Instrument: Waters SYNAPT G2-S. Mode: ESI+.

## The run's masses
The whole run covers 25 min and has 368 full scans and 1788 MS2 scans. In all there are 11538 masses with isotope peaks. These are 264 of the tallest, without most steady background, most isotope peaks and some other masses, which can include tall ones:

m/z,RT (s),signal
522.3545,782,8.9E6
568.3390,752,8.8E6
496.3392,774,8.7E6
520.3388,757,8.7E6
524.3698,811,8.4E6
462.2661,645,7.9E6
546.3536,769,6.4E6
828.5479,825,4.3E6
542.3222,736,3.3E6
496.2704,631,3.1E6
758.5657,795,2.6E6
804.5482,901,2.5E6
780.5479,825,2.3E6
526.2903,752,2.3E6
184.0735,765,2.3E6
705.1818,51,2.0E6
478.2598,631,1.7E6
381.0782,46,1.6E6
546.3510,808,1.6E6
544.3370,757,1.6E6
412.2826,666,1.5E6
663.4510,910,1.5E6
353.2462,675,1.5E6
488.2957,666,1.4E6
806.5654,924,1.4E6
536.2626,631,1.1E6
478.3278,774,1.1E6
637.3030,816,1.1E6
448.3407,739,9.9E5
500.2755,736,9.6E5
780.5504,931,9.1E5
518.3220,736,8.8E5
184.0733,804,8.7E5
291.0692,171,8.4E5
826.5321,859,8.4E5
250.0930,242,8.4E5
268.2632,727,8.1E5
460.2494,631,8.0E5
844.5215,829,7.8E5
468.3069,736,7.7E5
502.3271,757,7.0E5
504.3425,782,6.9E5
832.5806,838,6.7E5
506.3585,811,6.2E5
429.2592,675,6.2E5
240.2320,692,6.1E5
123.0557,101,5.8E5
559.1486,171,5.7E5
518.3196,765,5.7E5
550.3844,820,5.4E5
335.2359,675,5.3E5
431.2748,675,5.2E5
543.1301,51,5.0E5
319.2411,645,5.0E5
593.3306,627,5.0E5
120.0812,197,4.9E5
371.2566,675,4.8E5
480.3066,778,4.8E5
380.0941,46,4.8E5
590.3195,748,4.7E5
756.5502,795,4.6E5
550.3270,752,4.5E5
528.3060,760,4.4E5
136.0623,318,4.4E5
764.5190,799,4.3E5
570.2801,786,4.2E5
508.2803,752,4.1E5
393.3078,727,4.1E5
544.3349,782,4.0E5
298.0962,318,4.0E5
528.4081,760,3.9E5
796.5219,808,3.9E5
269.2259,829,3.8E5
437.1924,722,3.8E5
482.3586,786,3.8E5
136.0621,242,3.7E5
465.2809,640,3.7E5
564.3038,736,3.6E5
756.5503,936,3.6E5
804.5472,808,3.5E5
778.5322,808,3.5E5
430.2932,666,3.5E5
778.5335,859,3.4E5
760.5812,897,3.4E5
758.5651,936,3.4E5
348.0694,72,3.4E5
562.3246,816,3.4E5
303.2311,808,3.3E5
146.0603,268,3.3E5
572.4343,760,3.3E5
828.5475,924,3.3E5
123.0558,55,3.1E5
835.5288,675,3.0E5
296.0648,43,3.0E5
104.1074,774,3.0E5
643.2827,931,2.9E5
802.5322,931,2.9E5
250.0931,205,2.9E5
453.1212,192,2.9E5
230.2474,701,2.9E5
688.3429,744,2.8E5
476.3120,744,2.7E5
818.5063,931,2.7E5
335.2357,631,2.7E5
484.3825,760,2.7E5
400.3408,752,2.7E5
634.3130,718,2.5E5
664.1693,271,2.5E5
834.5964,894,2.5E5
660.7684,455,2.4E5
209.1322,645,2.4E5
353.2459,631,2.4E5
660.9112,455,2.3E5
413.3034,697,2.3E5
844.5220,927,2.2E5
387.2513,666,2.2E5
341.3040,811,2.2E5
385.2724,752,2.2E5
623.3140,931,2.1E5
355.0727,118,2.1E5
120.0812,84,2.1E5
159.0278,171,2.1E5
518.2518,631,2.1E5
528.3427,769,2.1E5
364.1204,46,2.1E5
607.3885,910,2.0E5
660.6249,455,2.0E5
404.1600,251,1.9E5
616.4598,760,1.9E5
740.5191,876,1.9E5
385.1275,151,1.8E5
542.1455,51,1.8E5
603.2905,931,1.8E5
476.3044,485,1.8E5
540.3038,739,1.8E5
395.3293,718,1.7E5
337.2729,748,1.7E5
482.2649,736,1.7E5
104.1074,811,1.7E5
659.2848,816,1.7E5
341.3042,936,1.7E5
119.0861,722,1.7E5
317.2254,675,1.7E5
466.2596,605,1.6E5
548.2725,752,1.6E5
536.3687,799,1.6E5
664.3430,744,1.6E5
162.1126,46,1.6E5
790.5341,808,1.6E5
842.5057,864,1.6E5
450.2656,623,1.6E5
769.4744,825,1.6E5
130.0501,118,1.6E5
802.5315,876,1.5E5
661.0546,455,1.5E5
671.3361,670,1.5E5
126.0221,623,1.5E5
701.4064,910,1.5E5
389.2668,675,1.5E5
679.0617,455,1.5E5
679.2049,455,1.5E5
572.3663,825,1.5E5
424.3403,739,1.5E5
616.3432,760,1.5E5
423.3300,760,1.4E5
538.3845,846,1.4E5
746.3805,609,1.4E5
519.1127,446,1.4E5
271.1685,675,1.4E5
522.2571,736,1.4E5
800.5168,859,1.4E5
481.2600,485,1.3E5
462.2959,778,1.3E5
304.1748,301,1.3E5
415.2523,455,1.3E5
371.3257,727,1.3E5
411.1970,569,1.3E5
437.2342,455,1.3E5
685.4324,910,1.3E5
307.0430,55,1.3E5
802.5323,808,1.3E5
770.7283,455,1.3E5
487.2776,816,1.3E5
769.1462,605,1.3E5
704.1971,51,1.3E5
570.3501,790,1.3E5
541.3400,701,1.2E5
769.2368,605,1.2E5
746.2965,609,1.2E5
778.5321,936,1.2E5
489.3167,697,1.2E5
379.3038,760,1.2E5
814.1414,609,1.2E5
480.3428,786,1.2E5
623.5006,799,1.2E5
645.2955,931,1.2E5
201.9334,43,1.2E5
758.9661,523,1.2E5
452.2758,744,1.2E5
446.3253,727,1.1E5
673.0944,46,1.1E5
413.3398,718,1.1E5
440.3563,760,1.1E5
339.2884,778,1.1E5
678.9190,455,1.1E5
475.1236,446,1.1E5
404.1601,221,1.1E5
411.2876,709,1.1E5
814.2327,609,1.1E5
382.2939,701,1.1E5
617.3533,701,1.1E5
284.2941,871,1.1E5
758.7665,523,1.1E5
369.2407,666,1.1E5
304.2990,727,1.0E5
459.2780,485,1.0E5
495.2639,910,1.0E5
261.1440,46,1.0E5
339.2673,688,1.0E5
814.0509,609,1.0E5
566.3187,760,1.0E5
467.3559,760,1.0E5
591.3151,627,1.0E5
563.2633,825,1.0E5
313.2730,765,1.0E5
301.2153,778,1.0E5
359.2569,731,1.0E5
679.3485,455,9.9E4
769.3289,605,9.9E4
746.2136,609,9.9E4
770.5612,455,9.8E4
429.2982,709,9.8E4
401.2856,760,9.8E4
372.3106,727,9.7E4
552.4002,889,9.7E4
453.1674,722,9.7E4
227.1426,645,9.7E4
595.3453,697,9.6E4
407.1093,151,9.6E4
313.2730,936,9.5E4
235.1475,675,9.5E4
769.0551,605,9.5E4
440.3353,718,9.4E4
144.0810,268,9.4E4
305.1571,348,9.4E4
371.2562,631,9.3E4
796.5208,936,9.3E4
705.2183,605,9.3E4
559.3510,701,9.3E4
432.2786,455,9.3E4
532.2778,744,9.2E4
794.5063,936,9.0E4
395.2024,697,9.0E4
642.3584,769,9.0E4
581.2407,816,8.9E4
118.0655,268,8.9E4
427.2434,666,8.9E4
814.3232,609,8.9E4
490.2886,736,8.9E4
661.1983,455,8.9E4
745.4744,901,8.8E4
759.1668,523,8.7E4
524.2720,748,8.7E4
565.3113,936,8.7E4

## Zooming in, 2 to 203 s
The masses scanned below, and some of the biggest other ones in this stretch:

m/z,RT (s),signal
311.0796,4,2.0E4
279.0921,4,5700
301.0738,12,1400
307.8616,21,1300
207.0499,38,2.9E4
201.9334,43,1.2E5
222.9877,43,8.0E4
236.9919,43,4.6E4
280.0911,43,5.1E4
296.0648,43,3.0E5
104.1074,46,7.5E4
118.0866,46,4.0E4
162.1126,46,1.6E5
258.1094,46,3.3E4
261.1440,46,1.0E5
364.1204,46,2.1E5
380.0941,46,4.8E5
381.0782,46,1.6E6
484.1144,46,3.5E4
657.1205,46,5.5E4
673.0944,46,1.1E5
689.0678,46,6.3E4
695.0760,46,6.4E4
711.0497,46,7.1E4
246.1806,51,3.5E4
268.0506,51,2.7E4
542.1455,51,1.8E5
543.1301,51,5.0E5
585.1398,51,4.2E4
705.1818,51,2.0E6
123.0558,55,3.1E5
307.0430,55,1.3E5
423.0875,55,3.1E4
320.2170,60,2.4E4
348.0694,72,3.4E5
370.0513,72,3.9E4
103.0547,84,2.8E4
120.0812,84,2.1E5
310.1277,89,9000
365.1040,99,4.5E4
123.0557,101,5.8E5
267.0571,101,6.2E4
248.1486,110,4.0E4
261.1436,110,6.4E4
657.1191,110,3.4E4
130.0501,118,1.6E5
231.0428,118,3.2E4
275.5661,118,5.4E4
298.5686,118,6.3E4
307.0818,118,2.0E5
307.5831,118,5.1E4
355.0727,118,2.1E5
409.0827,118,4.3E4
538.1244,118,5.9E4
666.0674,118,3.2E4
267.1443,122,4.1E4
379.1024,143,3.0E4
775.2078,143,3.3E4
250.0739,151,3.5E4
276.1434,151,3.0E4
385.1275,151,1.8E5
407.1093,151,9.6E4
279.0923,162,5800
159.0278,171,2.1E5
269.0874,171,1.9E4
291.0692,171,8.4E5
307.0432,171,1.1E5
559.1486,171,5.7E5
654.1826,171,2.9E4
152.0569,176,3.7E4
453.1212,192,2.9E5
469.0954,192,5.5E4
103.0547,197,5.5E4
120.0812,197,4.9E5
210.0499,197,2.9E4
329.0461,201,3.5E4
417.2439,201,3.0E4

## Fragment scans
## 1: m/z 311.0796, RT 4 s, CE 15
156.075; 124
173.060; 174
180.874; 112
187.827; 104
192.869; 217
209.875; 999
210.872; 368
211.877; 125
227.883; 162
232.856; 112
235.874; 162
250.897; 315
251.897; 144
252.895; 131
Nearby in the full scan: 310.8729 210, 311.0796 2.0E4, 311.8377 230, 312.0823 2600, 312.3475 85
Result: Tentative composition C12H15N4O4S+. Much of the strong signal is not assigned to this ion.

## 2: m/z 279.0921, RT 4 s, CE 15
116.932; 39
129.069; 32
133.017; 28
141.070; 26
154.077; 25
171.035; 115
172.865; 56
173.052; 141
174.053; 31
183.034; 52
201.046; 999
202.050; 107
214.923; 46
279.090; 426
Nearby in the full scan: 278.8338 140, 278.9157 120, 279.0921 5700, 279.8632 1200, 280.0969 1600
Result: [M+H]+ of C18H15OP; best candidate, uncertain: Triphenylphosphine oxide, O=P(c1ccccc1)(c1ccccc1)c1ccccc1. Estimated probability 0.70. Likely class: Benzene and substituted derivatives. This scan alone may not settle the call.
Fragment ions:
201.046 = C12H10OP+ (loss of C6H6)
Chance of each structure for C18H15OP [M+H]+:
0.70 Triphenylphosphine oxide, O=P(c1ccccc1)(c1ccccc1)c1ccccc1
0.30 none of these

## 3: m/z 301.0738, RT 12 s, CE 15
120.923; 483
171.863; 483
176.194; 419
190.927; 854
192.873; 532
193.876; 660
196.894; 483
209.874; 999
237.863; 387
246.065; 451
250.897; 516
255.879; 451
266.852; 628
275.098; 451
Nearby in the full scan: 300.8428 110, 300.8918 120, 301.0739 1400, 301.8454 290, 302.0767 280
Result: Composition C18H15NaOP+; not identified further. Another ion of the same compound would help confirm this. Much of the strong signal is not assigned to this ion.

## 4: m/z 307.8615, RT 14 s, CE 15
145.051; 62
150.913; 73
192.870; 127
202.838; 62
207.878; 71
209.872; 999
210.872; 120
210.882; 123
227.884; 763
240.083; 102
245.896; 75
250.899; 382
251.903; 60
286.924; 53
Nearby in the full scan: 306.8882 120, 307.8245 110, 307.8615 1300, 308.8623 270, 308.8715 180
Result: Reads as inorganic or metal-containing ion. Estimated probability 0.80.

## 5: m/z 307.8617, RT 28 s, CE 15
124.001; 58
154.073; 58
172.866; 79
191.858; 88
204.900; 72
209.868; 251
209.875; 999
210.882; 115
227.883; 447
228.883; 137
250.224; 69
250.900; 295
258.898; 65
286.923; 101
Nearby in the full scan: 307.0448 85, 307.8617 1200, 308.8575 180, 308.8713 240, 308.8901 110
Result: Reads as inorganic or metal-containing ion. This scan alone may not settle the call. Estimated probability 0.78.

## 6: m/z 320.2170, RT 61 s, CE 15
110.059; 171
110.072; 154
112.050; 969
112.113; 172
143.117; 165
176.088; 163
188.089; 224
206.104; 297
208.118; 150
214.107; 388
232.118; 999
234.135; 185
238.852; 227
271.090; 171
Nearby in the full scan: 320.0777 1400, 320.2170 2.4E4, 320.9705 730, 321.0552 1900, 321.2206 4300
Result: Small ions: 112.113 C7H14N+.

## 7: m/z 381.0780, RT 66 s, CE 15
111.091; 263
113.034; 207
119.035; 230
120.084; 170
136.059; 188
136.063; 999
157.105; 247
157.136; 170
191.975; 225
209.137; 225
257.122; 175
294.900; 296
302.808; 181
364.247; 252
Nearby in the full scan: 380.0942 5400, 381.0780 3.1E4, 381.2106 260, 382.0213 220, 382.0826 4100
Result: Tentative formulas, best first: C14H17N6O3S2+, score 0.14. Small ions: 113.034 C4H5N2O2+.

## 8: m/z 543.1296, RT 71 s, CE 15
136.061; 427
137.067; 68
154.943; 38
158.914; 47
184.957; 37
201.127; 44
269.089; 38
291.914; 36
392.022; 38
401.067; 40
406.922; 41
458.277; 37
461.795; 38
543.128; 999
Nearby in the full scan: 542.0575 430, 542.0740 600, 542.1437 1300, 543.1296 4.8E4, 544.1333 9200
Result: No annotation.

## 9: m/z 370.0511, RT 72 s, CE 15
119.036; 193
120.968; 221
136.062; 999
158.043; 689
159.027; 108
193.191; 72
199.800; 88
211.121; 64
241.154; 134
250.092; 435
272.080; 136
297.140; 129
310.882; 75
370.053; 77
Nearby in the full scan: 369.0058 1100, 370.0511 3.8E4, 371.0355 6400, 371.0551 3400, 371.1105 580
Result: Tentative composition C10H14N5NaO7P+. Estimated probability 0.80.
Fragment ions:
136.062 = C5H6N5+
250.092 = C8H13N5NaO3+ (loss of C2HO4P)
370.053 = C10H14N5NaO7P+ (precursor)

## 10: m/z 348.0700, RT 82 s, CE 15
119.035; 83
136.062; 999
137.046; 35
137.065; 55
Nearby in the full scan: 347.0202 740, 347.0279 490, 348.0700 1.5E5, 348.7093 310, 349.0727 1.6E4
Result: [M+H]+ of C10H14N5O7P; probably adenosine 5'-monophosphate, Nc1ncnc2c1ncn2C1OC(COP(=O)(O)O)C(O)C1O or a near isomer. Estimated probability 0.84.
Fragment ions:
119.035 = C5H3N4+
136.062 = C5H6N5+
Chance of each structure for C10H14N5O7P [M+H]+:
0.29 adenosine 5'-monophosphate, Nc1ncnc2c1ncn2C1OC(COP(=O)(O)O)C(O)C1O
0.05 3'-AMP, Nc1ncnc2c1ncn2C1OC(CO)C(OP(=O)(O)O)C1O
0.04 2'-Adenylic acid, Nc1ncnc2c1ncn2C1OC(CO)C(O)C1OP(=O)(O)O
0.62 none of these

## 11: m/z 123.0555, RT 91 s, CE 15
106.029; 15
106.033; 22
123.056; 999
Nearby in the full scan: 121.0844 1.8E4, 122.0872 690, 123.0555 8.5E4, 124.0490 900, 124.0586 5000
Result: Tentative composition C6H7N2O+. This scan alone may not settle the call.

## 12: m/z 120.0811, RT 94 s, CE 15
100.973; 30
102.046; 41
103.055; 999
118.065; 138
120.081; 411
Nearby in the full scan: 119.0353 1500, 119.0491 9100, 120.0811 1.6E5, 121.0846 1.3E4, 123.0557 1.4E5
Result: Losses from the precursor: NH3 to 103.055. Small ions: 118.065 C8H8N+, 103.055 C8H7+.

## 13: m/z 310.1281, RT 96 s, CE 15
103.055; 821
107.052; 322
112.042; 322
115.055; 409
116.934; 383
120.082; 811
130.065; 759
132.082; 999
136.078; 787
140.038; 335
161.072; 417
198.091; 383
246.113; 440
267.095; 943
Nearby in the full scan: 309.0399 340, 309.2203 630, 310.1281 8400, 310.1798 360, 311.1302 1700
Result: Tentative composition C15H20NO6+. This scan alone may not settle the call. Much of the strong signal is not assigned to this ion.

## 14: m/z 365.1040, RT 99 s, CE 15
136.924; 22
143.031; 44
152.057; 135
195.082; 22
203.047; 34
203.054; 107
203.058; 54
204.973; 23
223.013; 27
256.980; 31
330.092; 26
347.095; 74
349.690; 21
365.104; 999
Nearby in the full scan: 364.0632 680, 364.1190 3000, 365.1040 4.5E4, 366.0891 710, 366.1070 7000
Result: Composition C12H22NaO11+; not identified further. May be an in-source fragment.

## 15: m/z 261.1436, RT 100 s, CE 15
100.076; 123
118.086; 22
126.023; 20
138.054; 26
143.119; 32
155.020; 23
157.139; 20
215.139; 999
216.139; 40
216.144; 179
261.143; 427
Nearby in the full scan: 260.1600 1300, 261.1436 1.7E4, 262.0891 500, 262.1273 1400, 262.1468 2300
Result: Ion C11H21N2O5+, likely [M+H]+ of C11H20N2O5; structure open. Estimated probability 0.89. Likely class: Carboxylic acids and derivatives. This scan alone may not settle the call.
Fragment ions:
100.076 = C5H10NO+ (loss of C6H11NO4)
215.139 = C10H19N2O3+ (loss of CH2O2)
261.143 = C11H21N2O5+ (precursor)
Chance of each structure for C11H20N2O5 [M+H]+:
0.13 CC(=O)NCCCCNC(CCC(=O)O)C(=O)O
0.87 none of these

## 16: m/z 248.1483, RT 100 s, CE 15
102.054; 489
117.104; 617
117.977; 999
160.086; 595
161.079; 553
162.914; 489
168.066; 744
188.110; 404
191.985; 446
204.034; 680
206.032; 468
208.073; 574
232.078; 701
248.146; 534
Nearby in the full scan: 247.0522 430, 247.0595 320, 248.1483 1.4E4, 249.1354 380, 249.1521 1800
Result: Tentative composition C11H22NO5+. Much of the strong signal is not assigned to this ion.

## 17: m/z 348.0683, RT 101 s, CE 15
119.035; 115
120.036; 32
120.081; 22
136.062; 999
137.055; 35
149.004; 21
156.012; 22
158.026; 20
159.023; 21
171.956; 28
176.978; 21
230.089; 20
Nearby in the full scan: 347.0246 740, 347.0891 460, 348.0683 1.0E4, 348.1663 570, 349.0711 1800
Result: [M+H]+ of C10H14N5O7P; probably adenosine 5'-monophosphate, Nc1ncnc2c1ncn2C1OC(COP(=O)(O)O)C(O)C1O or a near isomer. Estimated probability 0.89.
Chance of each structure for C10H14N5O7P [M+H]+:
0.48 adenosine 5'-monophosphate, Nc1ncnc2c1ncn2C1OC(COP(=O)(O)O)C(O)C1O
0.09 3'-AMP, Nc1ncnc2c1ncn2C1OC(CO)C(OP(=O)(O)O)C1O
0.07 2'-Adenylic acid, Nc1ncnc2c1ncn2C1OC(CO)C(O)C1OP(=O)(O)O
0.06 Nc1ncnc2c1ncn2C1OC(C(O)P(=O)(O)O)C(O)C1O
0.04 Nc1ncnc2c1ncn2C1(P(=O)(O)O)OC(CO)C(O)C1O
0.26 none of these

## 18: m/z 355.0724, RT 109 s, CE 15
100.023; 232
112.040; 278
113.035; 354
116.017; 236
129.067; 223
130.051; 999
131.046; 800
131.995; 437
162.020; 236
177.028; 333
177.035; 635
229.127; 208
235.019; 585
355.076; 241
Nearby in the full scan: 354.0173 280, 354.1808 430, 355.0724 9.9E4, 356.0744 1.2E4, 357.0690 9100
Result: [M+H]+ of C10H18N4O6S2; a weak lead is Cys-Gly disulfide, NC(CSSCC(N)C(=O)NCC(=O)O)C(=O)NCC(=O)O or something close to it. Estimated probability 0.51.
Fragment ions:
100.023 = C4H6NS+
112.040 = C5H6NO2+
113.035 = C4H5N2O2+
116.017 = C4H6NOS+
130.051 = C5H8NO3+
131.046 = C4H7N2O3+
131.995 = C4H6NS2+
177.035 = C8H7N3S+•
355.076 = C10H19N4O6S2+ (precursor)
Chance of each structure for C10H18N4O6S2 [M+H]+:
0.35 Cys-Gly disulfide, NC(CSSCC(N)C(=O)NCC(=O)O)C(=O)NCC(=O)O
0.65 none of these

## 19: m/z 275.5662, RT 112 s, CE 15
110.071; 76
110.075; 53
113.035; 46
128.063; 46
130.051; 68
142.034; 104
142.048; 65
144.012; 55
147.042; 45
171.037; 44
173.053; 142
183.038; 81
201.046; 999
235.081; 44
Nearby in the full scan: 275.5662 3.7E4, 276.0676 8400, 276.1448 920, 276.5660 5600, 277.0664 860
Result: Reads as multiply charged ion. Another ion of the same compound would help confirm this. Estimated probability 0.90.

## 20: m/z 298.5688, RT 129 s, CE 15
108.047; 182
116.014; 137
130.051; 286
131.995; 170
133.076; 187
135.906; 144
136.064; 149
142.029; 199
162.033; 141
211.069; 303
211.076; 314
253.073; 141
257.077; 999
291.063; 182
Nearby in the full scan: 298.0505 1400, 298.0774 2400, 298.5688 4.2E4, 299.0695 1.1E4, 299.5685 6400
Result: Reads as multiply charged ion. Another ion of the same compound would help confirm this. Estimated probability 0.90.

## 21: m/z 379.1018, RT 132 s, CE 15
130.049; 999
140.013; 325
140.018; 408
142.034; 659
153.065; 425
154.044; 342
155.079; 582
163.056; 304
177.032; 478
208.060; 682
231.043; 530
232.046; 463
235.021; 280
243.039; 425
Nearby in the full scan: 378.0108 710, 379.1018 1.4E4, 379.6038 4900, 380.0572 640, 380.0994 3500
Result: Reads as multiply charged ion. Another ion of the same compound would help confirm this. Estimated probability 0.90.

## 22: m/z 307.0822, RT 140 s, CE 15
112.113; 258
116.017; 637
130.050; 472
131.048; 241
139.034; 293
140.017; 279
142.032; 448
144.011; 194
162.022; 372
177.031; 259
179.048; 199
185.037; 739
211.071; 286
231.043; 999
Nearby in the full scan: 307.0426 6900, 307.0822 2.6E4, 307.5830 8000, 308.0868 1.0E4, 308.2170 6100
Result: Unassigned.

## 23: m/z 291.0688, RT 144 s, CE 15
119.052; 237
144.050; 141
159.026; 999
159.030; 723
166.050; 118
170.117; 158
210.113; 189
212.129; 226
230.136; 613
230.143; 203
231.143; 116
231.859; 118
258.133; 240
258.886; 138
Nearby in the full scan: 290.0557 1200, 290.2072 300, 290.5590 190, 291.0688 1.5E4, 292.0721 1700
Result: Tentative composition C10H12N4NaO5+. Much of the strong signal is not assigned to this ion.

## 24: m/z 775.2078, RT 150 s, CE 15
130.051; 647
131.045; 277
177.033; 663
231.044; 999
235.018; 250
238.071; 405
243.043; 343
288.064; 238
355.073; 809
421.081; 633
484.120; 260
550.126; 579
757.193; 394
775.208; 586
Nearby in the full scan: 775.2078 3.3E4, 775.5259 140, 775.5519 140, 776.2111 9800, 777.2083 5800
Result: Small ions: 130.051 C5H8NO3+.

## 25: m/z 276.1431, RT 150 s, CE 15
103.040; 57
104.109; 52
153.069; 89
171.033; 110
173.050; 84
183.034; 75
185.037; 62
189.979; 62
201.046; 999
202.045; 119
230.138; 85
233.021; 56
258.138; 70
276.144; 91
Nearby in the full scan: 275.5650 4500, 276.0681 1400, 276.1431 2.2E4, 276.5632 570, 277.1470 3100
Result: Tentative composition C12H22NO6+. The call may need more than this one scan. Much of the strong signal is not assigned to this ion.

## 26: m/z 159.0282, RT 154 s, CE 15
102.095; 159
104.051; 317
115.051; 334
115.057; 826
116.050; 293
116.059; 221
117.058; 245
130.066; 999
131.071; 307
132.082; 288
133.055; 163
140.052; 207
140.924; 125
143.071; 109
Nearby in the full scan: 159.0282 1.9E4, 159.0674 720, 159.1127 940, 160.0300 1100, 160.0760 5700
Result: Unassigned.

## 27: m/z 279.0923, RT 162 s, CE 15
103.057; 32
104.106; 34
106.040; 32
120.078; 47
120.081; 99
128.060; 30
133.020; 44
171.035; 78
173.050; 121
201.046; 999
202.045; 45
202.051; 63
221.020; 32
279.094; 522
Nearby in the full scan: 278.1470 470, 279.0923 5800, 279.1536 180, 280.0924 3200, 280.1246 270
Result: [M+H]+ of C18H15OP; best candidate, uncertain: Triphenylphosphine oxide, O=P(c1ccccc1)(c1ccccc1)c1ccccc1. Estimated probability 0.67. Likely class: Benzene and substituted derivatives. This scan alone may not settle the call.
Fragment ions:
201.046 = C12H10OP+ (loss of C6H6)
279.094 = C18H16OP+ (precursor)
Chance of each structure for C18H15OP [M+H]+:
0.67 Triphenylphosphine oxide, O=P(c1ccccc1)(c1ccccc1)c1ccccc1
0.33 none of these

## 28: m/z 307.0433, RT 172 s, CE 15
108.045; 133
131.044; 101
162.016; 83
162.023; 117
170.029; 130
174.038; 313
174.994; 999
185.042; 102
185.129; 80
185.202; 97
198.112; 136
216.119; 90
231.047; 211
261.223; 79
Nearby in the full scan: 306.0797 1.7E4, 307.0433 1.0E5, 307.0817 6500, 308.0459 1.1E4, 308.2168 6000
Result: This mass peaks at the same time as that of scan 23, and the two masses fit one molecule, C10H12N4O5, as [M+Na]+ there and [M+K]+ here. The ion is then C10H12KN4O5+.

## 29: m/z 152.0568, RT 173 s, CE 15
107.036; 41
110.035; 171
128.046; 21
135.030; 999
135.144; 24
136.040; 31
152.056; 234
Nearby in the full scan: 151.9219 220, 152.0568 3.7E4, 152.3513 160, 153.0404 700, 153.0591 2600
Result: Level 2: guanine | C5H5N5O | [M+H]+ | n1c(N)nc2nc[nH]c2c1O Could also be Isoguanine (Nc1nc(=O)[nH]c2nc[nH]c12). (Organoheterocyclic compounds / Imidazopyrimidines).
Fragment ions:
110.035 = C4H4N3O+ (loss of CH2N2)
135.030 = C5H3N4O+ (loss of NH3)
152.056 = C5H6N5O+ (precursor)

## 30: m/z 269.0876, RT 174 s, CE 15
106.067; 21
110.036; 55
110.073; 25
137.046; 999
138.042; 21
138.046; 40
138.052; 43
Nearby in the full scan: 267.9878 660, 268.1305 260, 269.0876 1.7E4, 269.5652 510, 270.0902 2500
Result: This mass peaks at the same time as that of scan 23, and together they fit one molecule, C10H12N4O5, as [M+Na]+ there and [M+H]+ here. Putatively Inosine (C10H12N4O5, [M+H]+): OCC1OC(n2cnc3c(O)ncnc32)C(O)C1O. Belongs to Nucleosides, nucleotides, and analogues > Purine nucleosides.
Fragment ions:
110.036 = C4H4N3O+ (loss of C6H9NO4)
137.046 = C5H5N4O+ from *n1cnc2c(O)ncnc21

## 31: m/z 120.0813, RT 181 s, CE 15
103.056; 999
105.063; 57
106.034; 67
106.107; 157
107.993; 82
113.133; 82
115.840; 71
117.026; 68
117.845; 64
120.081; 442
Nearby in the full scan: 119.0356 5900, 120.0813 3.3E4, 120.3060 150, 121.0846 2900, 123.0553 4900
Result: Losses from the precursor: NH3 to 103.056.

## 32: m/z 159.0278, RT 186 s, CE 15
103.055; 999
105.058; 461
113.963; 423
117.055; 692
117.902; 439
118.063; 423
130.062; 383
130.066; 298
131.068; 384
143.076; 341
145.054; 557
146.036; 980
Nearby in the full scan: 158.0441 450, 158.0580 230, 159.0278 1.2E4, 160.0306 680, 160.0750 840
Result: Composition C6H7O5+; not identified further. This scan alone may not settle the call. Much of the strong signal is not assigned to this ion.

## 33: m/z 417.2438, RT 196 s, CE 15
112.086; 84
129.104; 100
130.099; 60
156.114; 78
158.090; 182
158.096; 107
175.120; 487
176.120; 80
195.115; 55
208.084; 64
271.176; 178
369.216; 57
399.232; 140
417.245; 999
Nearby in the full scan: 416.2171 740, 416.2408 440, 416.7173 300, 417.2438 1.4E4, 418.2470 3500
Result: Ion C17H33N6O6+, likely [M+H]+ of C17H32N6O6; structure open. Estimated probability 0.92. Likely class: Polypeptides. This scan alone may not settle the call.
Fragment ions:
112.086 = C5H10N3+
130.099 = C5H12N3O+
156.114 = C7H14N3O+
175.120 = C6H15N4O2+
176.120 = C12H16O+•
208.084 = C8H10N5O2+
271.176 = C12H23N4O3+ (loss of C5H10N2O3)
417.245 = C17H33N6O6+ (precursor)

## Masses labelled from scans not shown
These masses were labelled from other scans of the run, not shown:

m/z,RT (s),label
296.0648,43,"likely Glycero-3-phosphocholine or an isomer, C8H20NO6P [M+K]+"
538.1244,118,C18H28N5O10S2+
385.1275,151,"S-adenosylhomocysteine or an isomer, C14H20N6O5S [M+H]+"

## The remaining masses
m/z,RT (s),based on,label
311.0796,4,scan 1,tentatively C12H15N4O4S+ (the spectrum may be mixed)
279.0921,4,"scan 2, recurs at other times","tentatively Triphenylphosphine oxide, C18H15OP [M+H]+, usually a lab contaminant (perhaps background, or a peak's tail)"
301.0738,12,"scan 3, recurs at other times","probably C18H15NaOP+ (the spectrum may be mixed) (perhaps background, or a peak's tail)"
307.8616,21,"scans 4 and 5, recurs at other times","probably an inorganic or metal-containing ion (perhaps background, or a peak's tail)"
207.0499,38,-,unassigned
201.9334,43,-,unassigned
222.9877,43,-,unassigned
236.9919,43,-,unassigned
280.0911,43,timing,probably [M+Na]+ of the molecule that gives 296.0648 (likely Glycero-3-phosphocholine or an isomer)
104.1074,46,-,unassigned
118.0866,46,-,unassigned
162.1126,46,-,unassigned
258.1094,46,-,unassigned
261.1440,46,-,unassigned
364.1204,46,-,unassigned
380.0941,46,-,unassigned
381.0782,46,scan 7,unassigned
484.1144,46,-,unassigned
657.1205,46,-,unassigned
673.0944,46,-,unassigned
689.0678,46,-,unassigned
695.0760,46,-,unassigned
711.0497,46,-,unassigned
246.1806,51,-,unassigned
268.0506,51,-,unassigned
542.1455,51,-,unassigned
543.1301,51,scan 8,unassigned
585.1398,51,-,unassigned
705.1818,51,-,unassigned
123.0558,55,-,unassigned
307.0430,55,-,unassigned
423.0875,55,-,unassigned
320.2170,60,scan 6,unassigned
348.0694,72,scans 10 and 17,"likely adenosine 5'-monophosphate or an isomer, C10H14N5O7P [M+H]+"
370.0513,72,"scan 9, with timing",probably [M+Na]+ of the molecule that gives 348.0694 (likely adenosine 5'-monophosphate or an isomer)
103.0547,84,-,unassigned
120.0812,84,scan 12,unassigned
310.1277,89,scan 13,tentatively C15H20NO6+ (the spectrum may be mixed)
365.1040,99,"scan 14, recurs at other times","probably C12H22NaO11+ (perhaps background, or a peak's tail)"
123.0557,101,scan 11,tentatively C6H7N2O+
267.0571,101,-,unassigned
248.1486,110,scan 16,tentatively C11H22NO5+ (the spectrum may be mixed)
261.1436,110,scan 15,probably C11H20N2O5 [M+H]+
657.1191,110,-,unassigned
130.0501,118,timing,probably an in-source fragment of the molecule that gives 355.0727 (tentatively Cys-Gly disulfide or an isomer)
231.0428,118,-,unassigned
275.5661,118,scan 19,probably a multiply charged ion
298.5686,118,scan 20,probably a multiply charged ion
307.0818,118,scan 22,unassigned
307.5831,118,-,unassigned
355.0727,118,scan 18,"tentatively Cys-Gly disulfide or an isomer, C10H18N4O6S2 [M+H]+"
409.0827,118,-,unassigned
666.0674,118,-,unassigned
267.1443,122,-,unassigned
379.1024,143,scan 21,probably a multiply charged ion
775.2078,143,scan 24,unassigned
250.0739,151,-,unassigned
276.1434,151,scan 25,tentatively C12H22NO6+ (the spectrum may be mixed)
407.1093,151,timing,probably [M+Na]+ of the molecule that gives 385.1275 (S-adenosylhomocysteine or an isomer)
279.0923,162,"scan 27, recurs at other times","tentatively Triphenylphosphine oxide, C18H15OP [M+H]+, usually a lab contaminant (perhaps background, or a peak's tail)"
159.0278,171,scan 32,probably C6H7O5+ (the spectrum may be mixed)
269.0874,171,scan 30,"putatively Inosine, C10H12N4O5 [M+H]+"
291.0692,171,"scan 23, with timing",probably [M+Na]+ of the molecule that gives 269.0874 (putatively Inosine)
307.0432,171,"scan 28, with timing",probably [M+K]+ of the molecule that gives 269.0874 (putatively Inosine)
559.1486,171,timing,probably [2M+Na]+ of the molecule that gives 269.0874 (putatively Inosine)
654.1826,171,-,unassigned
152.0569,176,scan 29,"putatively guanine or an isomer, C5H5N5O [M+H]+"
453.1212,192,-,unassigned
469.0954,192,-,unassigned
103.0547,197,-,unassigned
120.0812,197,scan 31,unassigned
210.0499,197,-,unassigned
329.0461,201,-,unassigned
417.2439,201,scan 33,probably C17H32N6O6 [M+H]+

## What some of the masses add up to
- At 43 s, 2 masses probably come from one molecule, likely Glycero-3-phosphocholine or an isomer (C8H20NO6P): 296.0648 [M+K]+ and 280.0911 [M+Na]+.
- At 72 s, 2 masses probably come from one molecule, likely adenosine 5'-monophosphate or an isomer (C10H14N5O7P): 348.0694 [M+H]+ and 370.0513 [M+Na]+.
- At 118 s, 2 masses probably come from one molecule, tentatively Cys-Gly disulfide or an isomer (C10H18N4O6S2): 355.0727 [M+H]+ and 130.0501 fragment.
- At 151 s, 2 masses probably come from one molecule, S-adenosylhomocysteine or an isomer (C14H20N6O5S): 385.1275 [M+H]+ and 407.1093 [M+Na]+.
- At 171 s, 4 masses probably come from one molecule, putatively Inosine (C10H12N4O5): 269.0874 [M+H]+, 291.0692 [M+Na]+, 307.0432 [M+K]+ and 559.1486 [2M+Na]+.